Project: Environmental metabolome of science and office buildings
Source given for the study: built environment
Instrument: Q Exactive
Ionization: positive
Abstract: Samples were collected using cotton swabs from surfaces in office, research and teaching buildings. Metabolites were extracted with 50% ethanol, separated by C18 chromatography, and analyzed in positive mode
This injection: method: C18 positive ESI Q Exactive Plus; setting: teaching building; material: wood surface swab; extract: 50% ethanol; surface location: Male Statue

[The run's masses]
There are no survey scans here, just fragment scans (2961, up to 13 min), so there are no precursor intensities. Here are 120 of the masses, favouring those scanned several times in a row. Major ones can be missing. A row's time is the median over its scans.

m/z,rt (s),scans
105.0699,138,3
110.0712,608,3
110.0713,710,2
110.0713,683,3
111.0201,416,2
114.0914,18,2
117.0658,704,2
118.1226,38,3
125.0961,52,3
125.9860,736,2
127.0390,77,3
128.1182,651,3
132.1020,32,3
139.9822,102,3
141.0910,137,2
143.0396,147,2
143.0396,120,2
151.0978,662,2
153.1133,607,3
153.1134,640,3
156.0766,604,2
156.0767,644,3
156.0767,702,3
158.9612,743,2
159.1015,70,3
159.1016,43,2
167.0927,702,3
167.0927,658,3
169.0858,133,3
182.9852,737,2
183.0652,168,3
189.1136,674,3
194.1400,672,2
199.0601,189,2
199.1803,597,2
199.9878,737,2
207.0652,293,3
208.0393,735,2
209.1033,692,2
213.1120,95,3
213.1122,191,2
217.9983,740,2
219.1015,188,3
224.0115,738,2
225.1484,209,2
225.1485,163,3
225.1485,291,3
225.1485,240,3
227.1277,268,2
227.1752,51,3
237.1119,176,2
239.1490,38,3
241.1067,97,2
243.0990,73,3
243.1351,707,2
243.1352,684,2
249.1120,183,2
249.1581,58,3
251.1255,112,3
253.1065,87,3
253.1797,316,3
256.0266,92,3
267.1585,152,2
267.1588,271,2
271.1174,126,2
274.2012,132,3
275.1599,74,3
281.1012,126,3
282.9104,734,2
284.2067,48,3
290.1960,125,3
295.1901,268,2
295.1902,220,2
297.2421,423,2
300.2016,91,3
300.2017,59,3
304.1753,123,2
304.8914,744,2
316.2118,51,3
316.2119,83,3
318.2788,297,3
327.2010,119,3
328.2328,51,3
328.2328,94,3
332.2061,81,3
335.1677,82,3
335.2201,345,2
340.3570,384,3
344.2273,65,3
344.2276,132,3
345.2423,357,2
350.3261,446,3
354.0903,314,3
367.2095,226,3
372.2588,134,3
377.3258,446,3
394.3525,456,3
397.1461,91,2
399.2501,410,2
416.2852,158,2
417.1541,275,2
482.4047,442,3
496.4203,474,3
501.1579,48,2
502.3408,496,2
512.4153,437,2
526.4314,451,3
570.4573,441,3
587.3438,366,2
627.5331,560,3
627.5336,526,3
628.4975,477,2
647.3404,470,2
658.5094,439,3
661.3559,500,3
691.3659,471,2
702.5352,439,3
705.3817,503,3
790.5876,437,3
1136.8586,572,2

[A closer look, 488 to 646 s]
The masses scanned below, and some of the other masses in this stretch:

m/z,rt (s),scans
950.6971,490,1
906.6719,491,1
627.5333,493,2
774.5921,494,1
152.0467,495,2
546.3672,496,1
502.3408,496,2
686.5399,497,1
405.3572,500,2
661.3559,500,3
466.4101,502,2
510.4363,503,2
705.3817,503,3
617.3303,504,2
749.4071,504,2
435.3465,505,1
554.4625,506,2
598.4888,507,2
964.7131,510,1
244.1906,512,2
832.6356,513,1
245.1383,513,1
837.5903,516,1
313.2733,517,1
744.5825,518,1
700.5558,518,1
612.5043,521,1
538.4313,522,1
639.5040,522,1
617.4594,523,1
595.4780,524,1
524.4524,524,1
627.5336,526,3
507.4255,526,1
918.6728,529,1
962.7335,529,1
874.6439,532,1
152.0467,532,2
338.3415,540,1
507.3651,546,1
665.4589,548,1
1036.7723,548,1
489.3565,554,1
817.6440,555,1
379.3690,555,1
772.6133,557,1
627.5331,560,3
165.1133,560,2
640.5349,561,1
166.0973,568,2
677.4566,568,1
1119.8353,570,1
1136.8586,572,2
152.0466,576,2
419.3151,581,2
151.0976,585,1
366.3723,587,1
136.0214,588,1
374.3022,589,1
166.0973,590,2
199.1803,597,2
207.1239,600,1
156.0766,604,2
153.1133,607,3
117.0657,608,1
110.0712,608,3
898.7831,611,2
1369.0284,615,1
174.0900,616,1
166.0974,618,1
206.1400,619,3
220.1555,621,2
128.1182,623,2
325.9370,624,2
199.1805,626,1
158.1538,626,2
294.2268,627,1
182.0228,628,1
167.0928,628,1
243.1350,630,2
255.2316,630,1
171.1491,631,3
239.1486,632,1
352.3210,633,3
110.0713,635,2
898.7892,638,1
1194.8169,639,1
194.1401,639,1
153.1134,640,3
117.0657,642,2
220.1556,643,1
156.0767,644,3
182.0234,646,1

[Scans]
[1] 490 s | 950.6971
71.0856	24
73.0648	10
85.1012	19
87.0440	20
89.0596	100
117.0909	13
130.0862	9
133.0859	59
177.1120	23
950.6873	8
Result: Ion C47H100NO17+, likely [M+NH4]+ of C47H96O17; structure open. (p = 0.95). Class: Organooxygen compounds.
Candidates for C47H96O17 [M+NH4]+, with the chance of each:
  CCCCCCCCCCCCCCCOCCOCCOCCOCCOCCOCCOCCOCCOCCOCCOCCOCCOCCOCCOCCOCCO (29%)
  something else (71%)
Assigned peaks:
  950.6873 precursor
  177.1120 C8H17O4+
  133.0859 C6H13O3+
  117.0909 C6H13O2+
  89.0596 C4H9O2+
  87.0440 C4H7O2+
  85.1012 C6H13+
  73.0648 C4H9O+
  71.0856 C5H11+

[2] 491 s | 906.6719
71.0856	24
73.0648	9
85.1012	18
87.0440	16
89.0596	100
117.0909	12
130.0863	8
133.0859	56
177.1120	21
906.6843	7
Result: Ion C45H96NO16+, likely [M+NH4]+ of C45H92O16; structure open. (p = 0.92).
Candidates for C45H92O16 [M+NH4]+, with the chance of each:
  CCCCCCCCCCCCCCCOCCOCCOCCOCCOCCOCCOCCOCCOCCOCCOCCOCCOCCOCCOCCO (22%)
  something else (78%)
Assigned peaks:
  177.1120 C8H17O4+
  133.0859 C6H13O3+
  117.0909 C6H13O2+
  89.0596 C4H9O2+
  87.0440 C4H7O2+
  85.1012 C6H13+
  73.0648 C4H9O+
  71.0856 C5H11+

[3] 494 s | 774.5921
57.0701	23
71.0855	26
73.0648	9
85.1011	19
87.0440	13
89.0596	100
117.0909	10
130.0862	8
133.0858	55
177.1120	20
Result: Ion C39H84NO13+, likely [M+NH4]+ of C39H80O13; structure open. (p = 0.96). Class: Organooxygen compounds.
Candidates for C39H80O13 [M+NH4]+, with the chance of each:
  CCCCCCCCCCCCCCCOCCOCCOCCOCCOCCOCCOCCOCCOCCOCCOCCOCCO (49%)
  something else (51%)
Assigned peaks:
  177.1120 C8H17O4+
  133.0858 C6H13O3+
  117.0909 C6H13O2+
  89.0596 C4H9O2+
  87.0440 C4H7O2+
  85.1011 C6H13+
  73.0648 C4H9O+
  71.0855 C5H11+
  57.0701 C4H9+

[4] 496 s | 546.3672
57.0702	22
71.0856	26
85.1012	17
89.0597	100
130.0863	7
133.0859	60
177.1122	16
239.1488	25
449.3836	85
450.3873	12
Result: Ion C25H56NO9S+, likely [M+NH4]+ of C25H52O9S; structure open. (p = 0.91). Class: Organic sulfuric acids and derivatives.
Candidates for C25H52O9S [M+NH4]+, with the chance of each:
  CCCCCCCCCCCCCCCOCCOCCOCCOCCOCCOS(=O)(=O)O (47%)
  something else (53%)
Assigned peaks:
  449.3836 C25H53O6+
  239.1488 C10H23O6+
  177.1122 C8H17O4+
  133.0859 C6H13O3+
  89.0597 C4H9O2+
  85.1012 C6H13+
  71.0856 C5H11+
  57.0702 C4H9+

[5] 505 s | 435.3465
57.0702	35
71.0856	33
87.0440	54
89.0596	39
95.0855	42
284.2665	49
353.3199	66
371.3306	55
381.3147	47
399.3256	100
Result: Ion C27H47O4+, likely [M+H]+ of C27H46O4; structure open. (p = 0.97).
Assigned peaks:
  399.3256 C27H43O2+
  381.3147 C27H41O+
  371.3306 C26H43O+
  353.3199 C26H41+
  95.0855 C7H11+
  87.0440 C4H7O2+
  71.0856 C5H11+
  57.0702 C4H9+

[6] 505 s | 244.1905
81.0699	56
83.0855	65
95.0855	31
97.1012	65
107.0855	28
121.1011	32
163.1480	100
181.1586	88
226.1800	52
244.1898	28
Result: Level 3: related to the [M+H]+ ion of Brassylic acid, O=C(O)CCCCCCCCCCCC(=O)O, with +HN -O (-0.9840 Da). Formula C13H25NO3, [M+H]+. Likely change: O replaced by NH (such as acid to amide). The formula is firmer than the structure.
Assigned peaks:
  244.1898 precursor
  226.1800 C13H24NO2+
  181.1586 C12H21O+
  163.1480 C12H19+
  121.1011 C9H13+
  107.0855 C8H11+
  97.1012 C7H13+
  95.0855 C7H11+
  83.0855 C6H11+
  81.0699 C6H9+

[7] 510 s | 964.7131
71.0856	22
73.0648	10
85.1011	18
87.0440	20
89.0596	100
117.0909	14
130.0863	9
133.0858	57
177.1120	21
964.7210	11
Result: Ion C48H102NO17+, likely [M+NH4]+ of C48H98O17; structure open. (p = 0.97).
Assigned peaks:
  964.7210 precursor
  177.1120 C8H17O4+
  133.0858 C6H13O3+
  117.0909 C6H13O2+
  89.0596 C4H9O2+
  87.0440 C4H7O2+
  85.1011 C6H13+
  73.0648 C4H9O+
  71.0856 C5H11+

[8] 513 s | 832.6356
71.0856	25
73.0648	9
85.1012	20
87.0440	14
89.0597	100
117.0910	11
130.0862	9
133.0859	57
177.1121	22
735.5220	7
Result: Ion C42H90NO14+, likely [M+NH4]+ of C42H86O14; structure open. (p = 0.94). Class: Organooxygen compounds.
Assigned peaks:
  177.1121 C8H17O4+
  133.0859 C6H13O3+
  117.0910 C6H13O2+
  89.0597 C4H9O2+
  87.0440 C4H7O2+
  85.1012 C6H13+
  73.0648 C4H9O+
  71.0856 C5H11+

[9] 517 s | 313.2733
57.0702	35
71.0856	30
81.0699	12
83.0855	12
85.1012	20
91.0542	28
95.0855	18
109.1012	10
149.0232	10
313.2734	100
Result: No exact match. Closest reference: MG 12:0 ([M+H-H2O]+ 257.2111), shifted by +56.0626 (+C4H8). That gives C19H37O3+. Reads as C4H8 more (longer chain). The formula is firmer than the structure.
Assigned peaks:
  313.2734 precursor
  109.1012 C8H13+
  95.0855 C7H11+
  91.0542 C7H7+
  85.1012 C6H13+
  83.0855 C6H11+
  81.0699 C6H9+
  71.0856 C5H11+
  57.0702 C4H9+

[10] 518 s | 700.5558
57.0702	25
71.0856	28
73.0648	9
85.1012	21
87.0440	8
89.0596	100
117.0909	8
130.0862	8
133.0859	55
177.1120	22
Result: Ion C36H78NO11+, likely [M+NH4]+ of C36H74O11; structure open. (p = 0.97). Class: Organooxygen compounds.
Candidates for C36H74O11 [M+NH4]+, with the chance of each:
  CCCCCCCCCCCCCCCCOCCOCCOCCOCCOCCOCCOCCOCCOCCOCCO (51%)
  something else (49%)
Assigned peaks:
  177.1120 C8H17O4+
  133.0859 C6H13O3+
  117.0909 C6H13O2+
  89.0596 C4H9O2+
  87.0440 C4H7O2+
  85.1012 C6H13+
  73.0648 C4H9O+
  71.0856 C5H11+
  57.0702 C4H9+

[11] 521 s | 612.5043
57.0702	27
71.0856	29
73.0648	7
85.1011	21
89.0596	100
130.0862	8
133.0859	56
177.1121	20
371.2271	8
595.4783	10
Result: [M+NH4]+ of C32H66O9; a weak lead is CCCCCCCCCCCCCCCCOCCOCCOCCOCCOCCOCCOCCOCCO or something close to it. (p = 0.69). Class: Organooxygen compounds.
Assigned peaks:
  595.4783 C32H67O9+
  371.2271 C16H35O9+
  85.1011 C6H13+
  73.0648 C4H9O+
  71.0856 C5H11+
  57.0702 C4H9+

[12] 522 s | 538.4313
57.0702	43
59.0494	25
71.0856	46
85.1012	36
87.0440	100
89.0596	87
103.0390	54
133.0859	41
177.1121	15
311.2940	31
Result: Ion C28H60NO8+, likely [M+NH4]+ of C28H56O8; structure open. (p = 0.97).
Assigned peaks:
  103.0390 C4H7O3+
  87.0440 C4H7O2+
  85.1012 C6H13+
  71.0856 C5H11+
  59.0494 C3H7O+
  57.0702 C4H9+

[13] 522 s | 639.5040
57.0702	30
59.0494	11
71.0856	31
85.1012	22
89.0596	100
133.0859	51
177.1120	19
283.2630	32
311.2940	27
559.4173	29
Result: Ion C34H71O10+, likely [M+H]+ of C34H70O10; structure open. (p = 0.93). Class: Organooxygen compounds.
Candidates for C34H70O10 [M+H]+, with the chance of each:
  CCCCCCCCCCCCCCCCOCCOCCOCCOCCOCCOCCOCCOCCOCCO (53%)
  something else (47%)
Assigned peaks:
  311.2940 C20H39O2+
  283.2630 C18H35O2+
  85.1012 C6H13+
  71.0856 C5H11+
  59.0494 C3H7O+
  57.0702 C4H9+

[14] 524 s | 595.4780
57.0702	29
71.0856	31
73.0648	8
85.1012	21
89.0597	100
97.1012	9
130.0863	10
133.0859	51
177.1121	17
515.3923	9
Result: Comes out with scan 11, and together they fit one molecule, C32H66O9, as [M+NH4]+ there and [M+H]+ here. That would make the ion C32H67O9+.
Candidates for C32H66O9 [M+H]+, with the chance of each:
  CCCCCCCCCCCCCCCCOCCOCCOCCOCCOCCOCCOCCOCCO (49%)
  something else (51%)
Assigned peaks:
  515.3923 C29H55O7+
  97.1012 C7H13+
  85.1012 C6H13+
  73.0648 C4H9O+
  71.0856 C5H11+
  57.0702 C4H9+

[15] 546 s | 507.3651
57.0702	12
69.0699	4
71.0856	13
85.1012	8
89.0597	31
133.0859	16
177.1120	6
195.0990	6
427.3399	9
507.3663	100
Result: Tentative composition C28H52NaO6+.
Assigned peaks:
  507.3663 precursor
  427.3399 C23H48NaO5+
  195.0990 C9H16NaO3+
  85.1012 C6H13+
  71.0856 C5H11+
  69.0699 C5H9+
  57.0702 C4H9+

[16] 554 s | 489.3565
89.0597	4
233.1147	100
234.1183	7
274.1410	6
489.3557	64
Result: Ion C28H50NaO5+, likely [M+Na]+ of C28H50O5; structure open. (p = 0.86).
Assigned peaks:
  489.3557 precursor
  233.1147 C12H18NaO3+

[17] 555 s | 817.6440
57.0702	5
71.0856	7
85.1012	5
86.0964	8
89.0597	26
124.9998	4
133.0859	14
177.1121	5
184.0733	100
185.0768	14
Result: Fragments with one fitting formula: 133.0859 C6H13O3+, 89.0597 C4H9O2+, 86.0964 C5H12N+, 71.0856 C5H11+, 57.0702 C4H9+. Often a marker: 89.0597 (polyethylene glycol unit); isomers are possible.

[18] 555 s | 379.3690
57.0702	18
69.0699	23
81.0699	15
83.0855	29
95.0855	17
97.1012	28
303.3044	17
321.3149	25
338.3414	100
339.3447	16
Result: Fragments with one fitting formula: 97.1012 C7H13+, 95.0855 C7H11+, 83.0855 C6H11+, 81.0699 C6H9+, 69.0699 C5H9+, 57.0702 C4H9+. Tentative formulas, best first: C24H47N2O+, score 0.23.

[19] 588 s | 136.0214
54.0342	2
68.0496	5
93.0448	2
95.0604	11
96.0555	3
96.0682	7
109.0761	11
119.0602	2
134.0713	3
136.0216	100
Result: Tentative composition C7H6NS+. The call may need more than this one scan.

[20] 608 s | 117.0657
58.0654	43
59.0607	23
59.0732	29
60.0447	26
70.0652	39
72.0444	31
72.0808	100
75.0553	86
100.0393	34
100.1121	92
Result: Ion C4H9N2O2+, likely [M+H]+ of C4H8N2O2; structure open. (p = 0.91).
Candidates for C4H8N2O2 [M+H]+, with the chance of each:
  CC(=O)NNC(C)=O (11%)
  N-Acetylglycinamide, CC(=O)NCC(N)=O (4%)
  something else (85%)
Assigned peaks:
  100.0393 C4H6NO2+
  75.0553 C2H7N2O+
  72.0444 C3H6NO+
  60.0447 C2H6NO+
  59.0607 C2H7N2+
  58.0654 C3H8N+

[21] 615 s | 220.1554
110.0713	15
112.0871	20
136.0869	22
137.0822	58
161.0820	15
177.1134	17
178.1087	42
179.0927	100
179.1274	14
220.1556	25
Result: Tentative composition C11H18N5+. (p = 0.52).
Assigned peaks:
  220.1556 precursor
  178.1087 C8H12N5+
  161.0820 C8H9N4+
  137.0822 C6H9N4+
  136.0869 C7H10N3+
  112.0871 C5H10N3+
  110.0713 C5H8N3+

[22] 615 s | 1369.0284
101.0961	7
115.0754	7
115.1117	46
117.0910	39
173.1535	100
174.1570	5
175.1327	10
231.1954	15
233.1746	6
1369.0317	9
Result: Fragments with one fitting formula: 173.1535 C10H21O2+, 117.0910 C6H13O2+, 115.1117 C7H15O+, 115.0754 C6H11O2+, 101.0961 C6H13O+.

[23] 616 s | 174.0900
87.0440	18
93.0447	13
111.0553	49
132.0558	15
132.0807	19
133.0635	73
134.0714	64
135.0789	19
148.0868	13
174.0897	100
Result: Fragments with one fitting formula: 134.0714 C7H8N3+, 132.0807 C9H10N+, 132.0558 C7H6N3+.

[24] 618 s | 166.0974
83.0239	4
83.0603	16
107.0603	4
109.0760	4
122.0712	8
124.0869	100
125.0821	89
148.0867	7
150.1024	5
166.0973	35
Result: Ion C8H12N3O+, likely [M+H]+ of C8H11N3O; structure open. (p = 0.88).
Candidates for C8H11N3O [M+H]+, with the chance of each:
  N-(2,5-dimethylpyrimidin-4-yl)acetamide, CC(=O)Nc1nc(C)ncc1C (in silico) (9%)
  CC(=O)Nc1cnc(C)nc1C (in silico) (4%)
  CC(=O)Nc1nc(C)cnc1C (in silico) (4%)
  something else (83%)
Assigned peaks:
  166.0973 precursor
  148.0867 C8H10N3+
  124.0869 C6H10N3+
  122.0712 C6H8N3+
  109.0760 C6H9N2+
  83.0603 C4H7N2+

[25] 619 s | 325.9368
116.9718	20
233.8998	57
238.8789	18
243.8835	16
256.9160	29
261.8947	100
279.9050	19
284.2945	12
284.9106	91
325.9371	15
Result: Likely inorganic or metal-containing ion. (p = 0.80)

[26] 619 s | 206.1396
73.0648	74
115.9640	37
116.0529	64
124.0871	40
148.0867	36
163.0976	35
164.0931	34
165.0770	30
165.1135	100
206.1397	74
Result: Ion formula C10H16N5+; adduct and structure open. A better scan would help confirm this. (p = 0.92).
Assigned peaks:
  206.1397 precursor
  165.1135 C8H13N4+
  164.0931 C7H10N5+
  163.0976 C8H11N4+
  148.0867 C8H10N3+
  124.0871 C6H10N3+

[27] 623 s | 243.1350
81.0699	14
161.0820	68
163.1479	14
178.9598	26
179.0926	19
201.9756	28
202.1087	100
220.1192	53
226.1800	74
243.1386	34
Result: Ion formula C12H15N6+; adduct and structure open. This ion alone may not settle the call.

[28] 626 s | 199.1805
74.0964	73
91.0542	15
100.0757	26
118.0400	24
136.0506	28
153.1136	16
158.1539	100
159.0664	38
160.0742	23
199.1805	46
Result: Ion formula C11H23N2O+; adduct and structure open. (p = 0.97). Class: Organic carbonic acids and derivatives. A better scan would help confirm this.
Assigned peaks:
  199.1805 precursor
  158.1539 C9H20NO+
  100.0757 C5H10NO+
  91.0542 C7H7+
  74.0964 C4H12N+

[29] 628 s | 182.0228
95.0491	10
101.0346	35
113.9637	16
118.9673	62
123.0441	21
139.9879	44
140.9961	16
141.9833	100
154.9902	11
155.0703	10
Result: Fragments with one fitting formula: 101.0346 C3H5N2O2+.

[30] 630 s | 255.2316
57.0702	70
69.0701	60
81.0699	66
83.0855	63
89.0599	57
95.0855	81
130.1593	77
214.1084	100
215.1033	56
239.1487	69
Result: Ion C16H31O2+, likely [M+H]+ of C16H30O2; structure open. (p = 0.74).
Assigned peaks:
  95.0855 C7H11+
  83.0855 C6H11+
  81.0699 C6H9+
  69.0701 C5H9+
  57.0702 C4H9+

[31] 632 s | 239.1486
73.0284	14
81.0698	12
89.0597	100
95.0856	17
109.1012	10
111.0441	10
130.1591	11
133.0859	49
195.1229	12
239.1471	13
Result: Ion C10H23O6+, likely [M+H]+ of C10H22O6; structure open. (p = 0.81).
Candidates for C10H22O6 [M+H]+, with the chance of each:
  pentaethylene glycol, OCCOCCOCCOCCOCCO (42%)
  something else (58%)
Assigned peaks:
  239.1471 precursor
  195.1229 C8H19O5+
  133.0859 C6H13O3+
  111.0441 C6H7O2+
  109.1012 C8H13+
  95.0856 C7H11+
  89.0597 C4H9O2+
  81.0698 C6H9+
  73.0284 C3H5O2+

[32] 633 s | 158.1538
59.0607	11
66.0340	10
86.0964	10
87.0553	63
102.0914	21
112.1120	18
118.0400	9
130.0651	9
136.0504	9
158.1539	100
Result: Ion C9H20NO+, likely [M+H]+ of C9H19NO; structure open.

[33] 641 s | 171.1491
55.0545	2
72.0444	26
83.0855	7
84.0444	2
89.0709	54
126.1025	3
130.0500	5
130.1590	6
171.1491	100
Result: Ion C9H19N2O+, likely [M+H]+ of C9H18N2O; structure open. (p = 0.90).
Candidates for C9H18N2O [M+H]+, with the chance of each:
  3-Cyclohexyl-1,1-dimethylurea, CN(C)C(=O)NC1CCCCC1 (25%)
  something else (75%)
Assigned peaks:
  171.1491 precursor
  89.0709 C3H9N2O+
  84.0444 C4H6NO+
  83.0855 C6H11+
  72.0444 C3H6NO+

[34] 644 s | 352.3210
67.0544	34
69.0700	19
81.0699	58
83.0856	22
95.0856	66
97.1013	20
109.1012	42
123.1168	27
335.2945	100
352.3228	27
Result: Tentatively the lipid FA 22:3 (C22H38O2, [M+NH4]+). (p = 0.50).
Assigned peaks:
  352.3228 precursor
  335.2945 C22H39O2+
  123.1168 C9H15+
  109.1012 C8H13+
  97.1013 C7H13+
  95.0856 C7H11+
  83.0856 C6H11+
  81.0699 C6H9+
  69.0700 C5H9+
  67.0544 C5H7+

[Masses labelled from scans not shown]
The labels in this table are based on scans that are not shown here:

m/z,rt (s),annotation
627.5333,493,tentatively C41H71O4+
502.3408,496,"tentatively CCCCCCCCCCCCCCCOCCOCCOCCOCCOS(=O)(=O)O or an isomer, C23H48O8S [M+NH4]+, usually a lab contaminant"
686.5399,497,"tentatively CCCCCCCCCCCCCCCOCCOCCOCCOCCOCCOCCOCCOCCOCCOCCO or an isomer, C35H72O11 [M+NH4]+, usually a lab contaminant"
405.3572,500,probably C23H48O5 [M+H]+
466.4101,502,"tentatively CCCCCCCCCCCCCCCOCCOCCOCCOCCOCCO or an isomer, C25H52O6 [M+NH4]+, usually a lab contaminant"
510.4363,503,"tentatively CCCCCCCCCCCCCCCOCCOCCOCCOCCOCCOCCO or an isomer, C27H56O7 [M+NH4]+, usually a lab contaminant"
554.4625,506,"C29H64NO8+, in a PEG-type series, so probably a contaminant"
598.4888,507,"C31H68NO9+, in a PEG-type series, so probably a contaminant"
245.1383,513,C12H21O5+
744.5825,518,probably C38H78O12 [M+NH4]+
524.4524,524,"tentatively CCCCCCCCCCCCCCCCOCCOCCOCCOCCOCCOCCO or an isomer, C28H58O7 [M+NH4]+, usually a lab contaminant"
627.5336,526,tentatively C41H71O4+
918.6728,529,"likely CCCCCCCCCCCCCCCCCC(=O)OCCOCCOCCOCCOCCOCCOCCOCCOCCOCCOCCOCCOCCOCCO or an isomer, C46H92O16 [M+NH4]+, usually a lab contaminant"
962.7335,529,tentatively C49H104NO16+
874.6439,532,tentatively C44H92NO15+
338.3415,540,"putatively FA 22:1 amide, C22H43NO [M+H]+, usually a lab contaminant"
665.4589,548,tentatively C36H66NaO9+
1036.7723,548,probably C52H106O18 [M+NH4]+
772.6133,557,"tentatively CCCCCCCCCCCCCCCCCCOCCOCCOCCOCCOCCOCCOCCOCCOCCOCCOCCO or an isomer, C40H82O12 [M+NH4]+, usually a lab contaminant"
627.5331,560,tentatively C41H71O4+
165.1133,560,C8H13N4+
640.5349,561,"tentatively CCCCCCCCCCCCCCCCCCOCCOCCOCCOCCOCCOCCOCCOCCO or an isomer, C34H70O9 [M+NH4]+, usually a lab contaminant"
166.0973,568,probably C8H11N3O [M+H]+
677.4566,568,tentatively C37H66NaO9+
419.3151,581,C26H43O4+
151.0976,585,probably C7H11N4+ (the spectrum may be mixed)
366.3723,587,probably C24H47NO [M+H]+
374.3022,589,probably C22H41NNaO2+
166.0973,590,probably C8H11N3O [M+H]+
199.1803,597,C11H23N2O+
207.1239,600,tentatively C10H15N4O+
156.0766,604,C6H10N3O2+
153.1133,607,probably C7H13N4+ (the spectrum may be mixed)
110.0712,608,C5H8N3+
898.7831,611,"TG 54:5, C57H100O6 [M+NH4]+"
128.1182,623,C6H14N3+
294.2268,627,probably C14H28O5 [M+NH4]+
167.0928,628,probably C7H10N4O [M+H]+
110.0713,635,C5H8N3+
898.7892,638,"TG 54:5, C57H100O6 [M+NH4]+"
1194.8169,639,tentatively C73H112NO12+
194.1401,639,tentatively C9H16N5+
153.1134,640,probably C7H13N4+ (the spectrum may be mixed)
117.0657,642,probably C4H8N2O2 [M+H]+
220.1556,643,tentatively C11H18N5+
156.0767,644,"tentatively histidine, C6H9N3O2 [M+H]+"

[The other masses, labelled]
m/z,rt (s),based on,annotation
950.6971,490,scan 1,probably C47H96O17 [M+NH4]+
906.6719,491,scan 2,"probably C45H92O16 [M+NH4]+, in a PEG-type series, so probably a contaminant"
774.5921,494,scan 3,"probably C39H80O13 [M+NH4]+, in a PEG-type series, so probably a contaminant"
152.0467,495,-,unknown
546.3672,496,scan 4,probably C25H52O9S [M+NH4]+
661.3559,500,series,"likely an ethoxylated polymer, in a series 44.026 Da apart in neutral mass"
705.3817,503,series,"likely an ethoxylated polymer, in a series 44.026 Da apart in neutral mass"
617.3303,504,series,"likely an ethoxylated polymer, in a series 44.026 Da apart in neutral mass"
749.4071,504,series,"likely an ethoxylated polymer, in a series 44.026 Da apart in neutral mass"
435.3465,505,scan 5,probably C27H46O4 [M+H]+
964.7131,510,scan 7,probably C48H98O17 [M+NH4]+
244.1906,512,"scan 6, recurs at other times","probably C13H25NO3 [M+H]+ (perhaps background, or a peak's tail)"
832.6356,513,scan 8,probably C42H86O14 [M+NH4]+
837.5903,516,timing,probably [M+Na]+ of the molecule that gives 832.6356 (C42H86O14)
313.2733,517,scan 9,C19H37O3+
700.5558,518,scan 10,probably C36H74O11 [M+NH4]+
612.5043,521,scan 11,"tentatively CCCCCCCCCCCCCCCCOCCOCCOCCOCCOCCOCCOCCOCCO or an isomer, C32H66O9 [M+NH4]+, usually a lab contaminant"
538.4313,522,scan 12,probably C28H56O8 [M+NH4]+
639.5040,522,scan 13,probably C34H70O10 [M+H]+
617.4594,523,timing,"probably [M+Na]+ of the molecule that gives 612.5043 (tentatively CCCCCCCCCCCCCCCCOCCOCCOCCOCCOCCOCCOCCOCCO or an isomer), usually a lab contaminant"
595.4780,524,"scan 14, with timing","probably [M+H]+ of the molecule that gives 612.5043 (tentatively CCCCCCCCCCCCCCCCOCCOCCOCCOCCOCCOCCOCCOCCO or an isomer), usually a lab contaminant"
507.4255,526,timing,"probably [M+H]+ of the molecule that gives 524.4524 (tentatively CCCCCCCCCCCCCCCCOCCOCCOCCOCCOCCOCCO or an isomer), usually a lab contaminant"
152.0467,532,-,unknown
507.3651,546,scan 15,tentatively C28H52NaO6+
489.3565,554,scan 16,probably C28H50O5 [M+Na]+
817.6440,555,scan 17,unknown
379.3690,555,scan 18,unknown
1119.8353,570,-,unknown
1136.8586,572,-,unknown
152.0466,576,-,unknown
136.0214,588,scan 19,tentatively C7H6NS+
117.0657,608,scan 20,probably C4H8N2O2 [M+H]+
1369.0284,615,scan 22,unknown
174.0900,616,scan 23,unknown
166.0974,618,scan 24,probably C8H11N3O [M+H]+
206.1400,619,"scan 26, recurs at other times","probably C10H16N5+ (perhaps background, or a peak's tail)"
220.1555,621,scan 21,tentatively C11H18N5+
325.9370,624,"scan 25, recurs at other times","probably an inorganic or metal-containing ion (perhaps background, or a peak's tail)"
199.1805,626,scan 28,probably C11H23N2O+
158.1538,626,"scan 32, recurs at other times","probably C9H19NO [M+H]+ (perhaps background, or a peak's tail)"
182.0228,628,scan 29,unknown
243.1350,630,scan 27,probably C12H15N6+
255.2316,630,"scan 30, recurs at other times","probably C16H30O2 [M+H]+ (perhaps background, or a peak's tail)"
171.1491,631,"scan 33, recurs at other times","probably C9H18N2O [M+H]+ (perhaps background, or a peak's tail)"
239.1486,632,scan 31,probably C10H22O6 [M+H]+
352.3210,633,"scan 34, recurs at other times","tentatively FA 22:3, C22H38O2 [M+NH4]+ (perhaps background, or a peak's tail)"
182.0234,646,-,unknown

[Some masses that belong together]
- At 513 s, 2 masses probably come from one molecule, C42H86O14: 832.6356 [M+NH4]+ and 837.5903 [M+Na]+.
- At 521 s, 3 masses probably come from one molecule, tentatively CCCCCCCCCCCCCCCCOCCOCCOCCOCCOCCOCCOCCOCCO or an isomer (C32H66O9), usually a lab contaminant: 612.5043 [M+NH4]+, 595.4780 [M+H]+ and 617.4594 [M+Na]+.
- At 524 s, 2 masses probably come from one molecule, tentatively CCCCCCCCCCCCCCCCOCCOCCOCCOCCOCCOCCO or an isomer (C28H58O7), usually a lab contaminant: 524.4524 [M+NH4]+ and 507.4255 [M+H]+.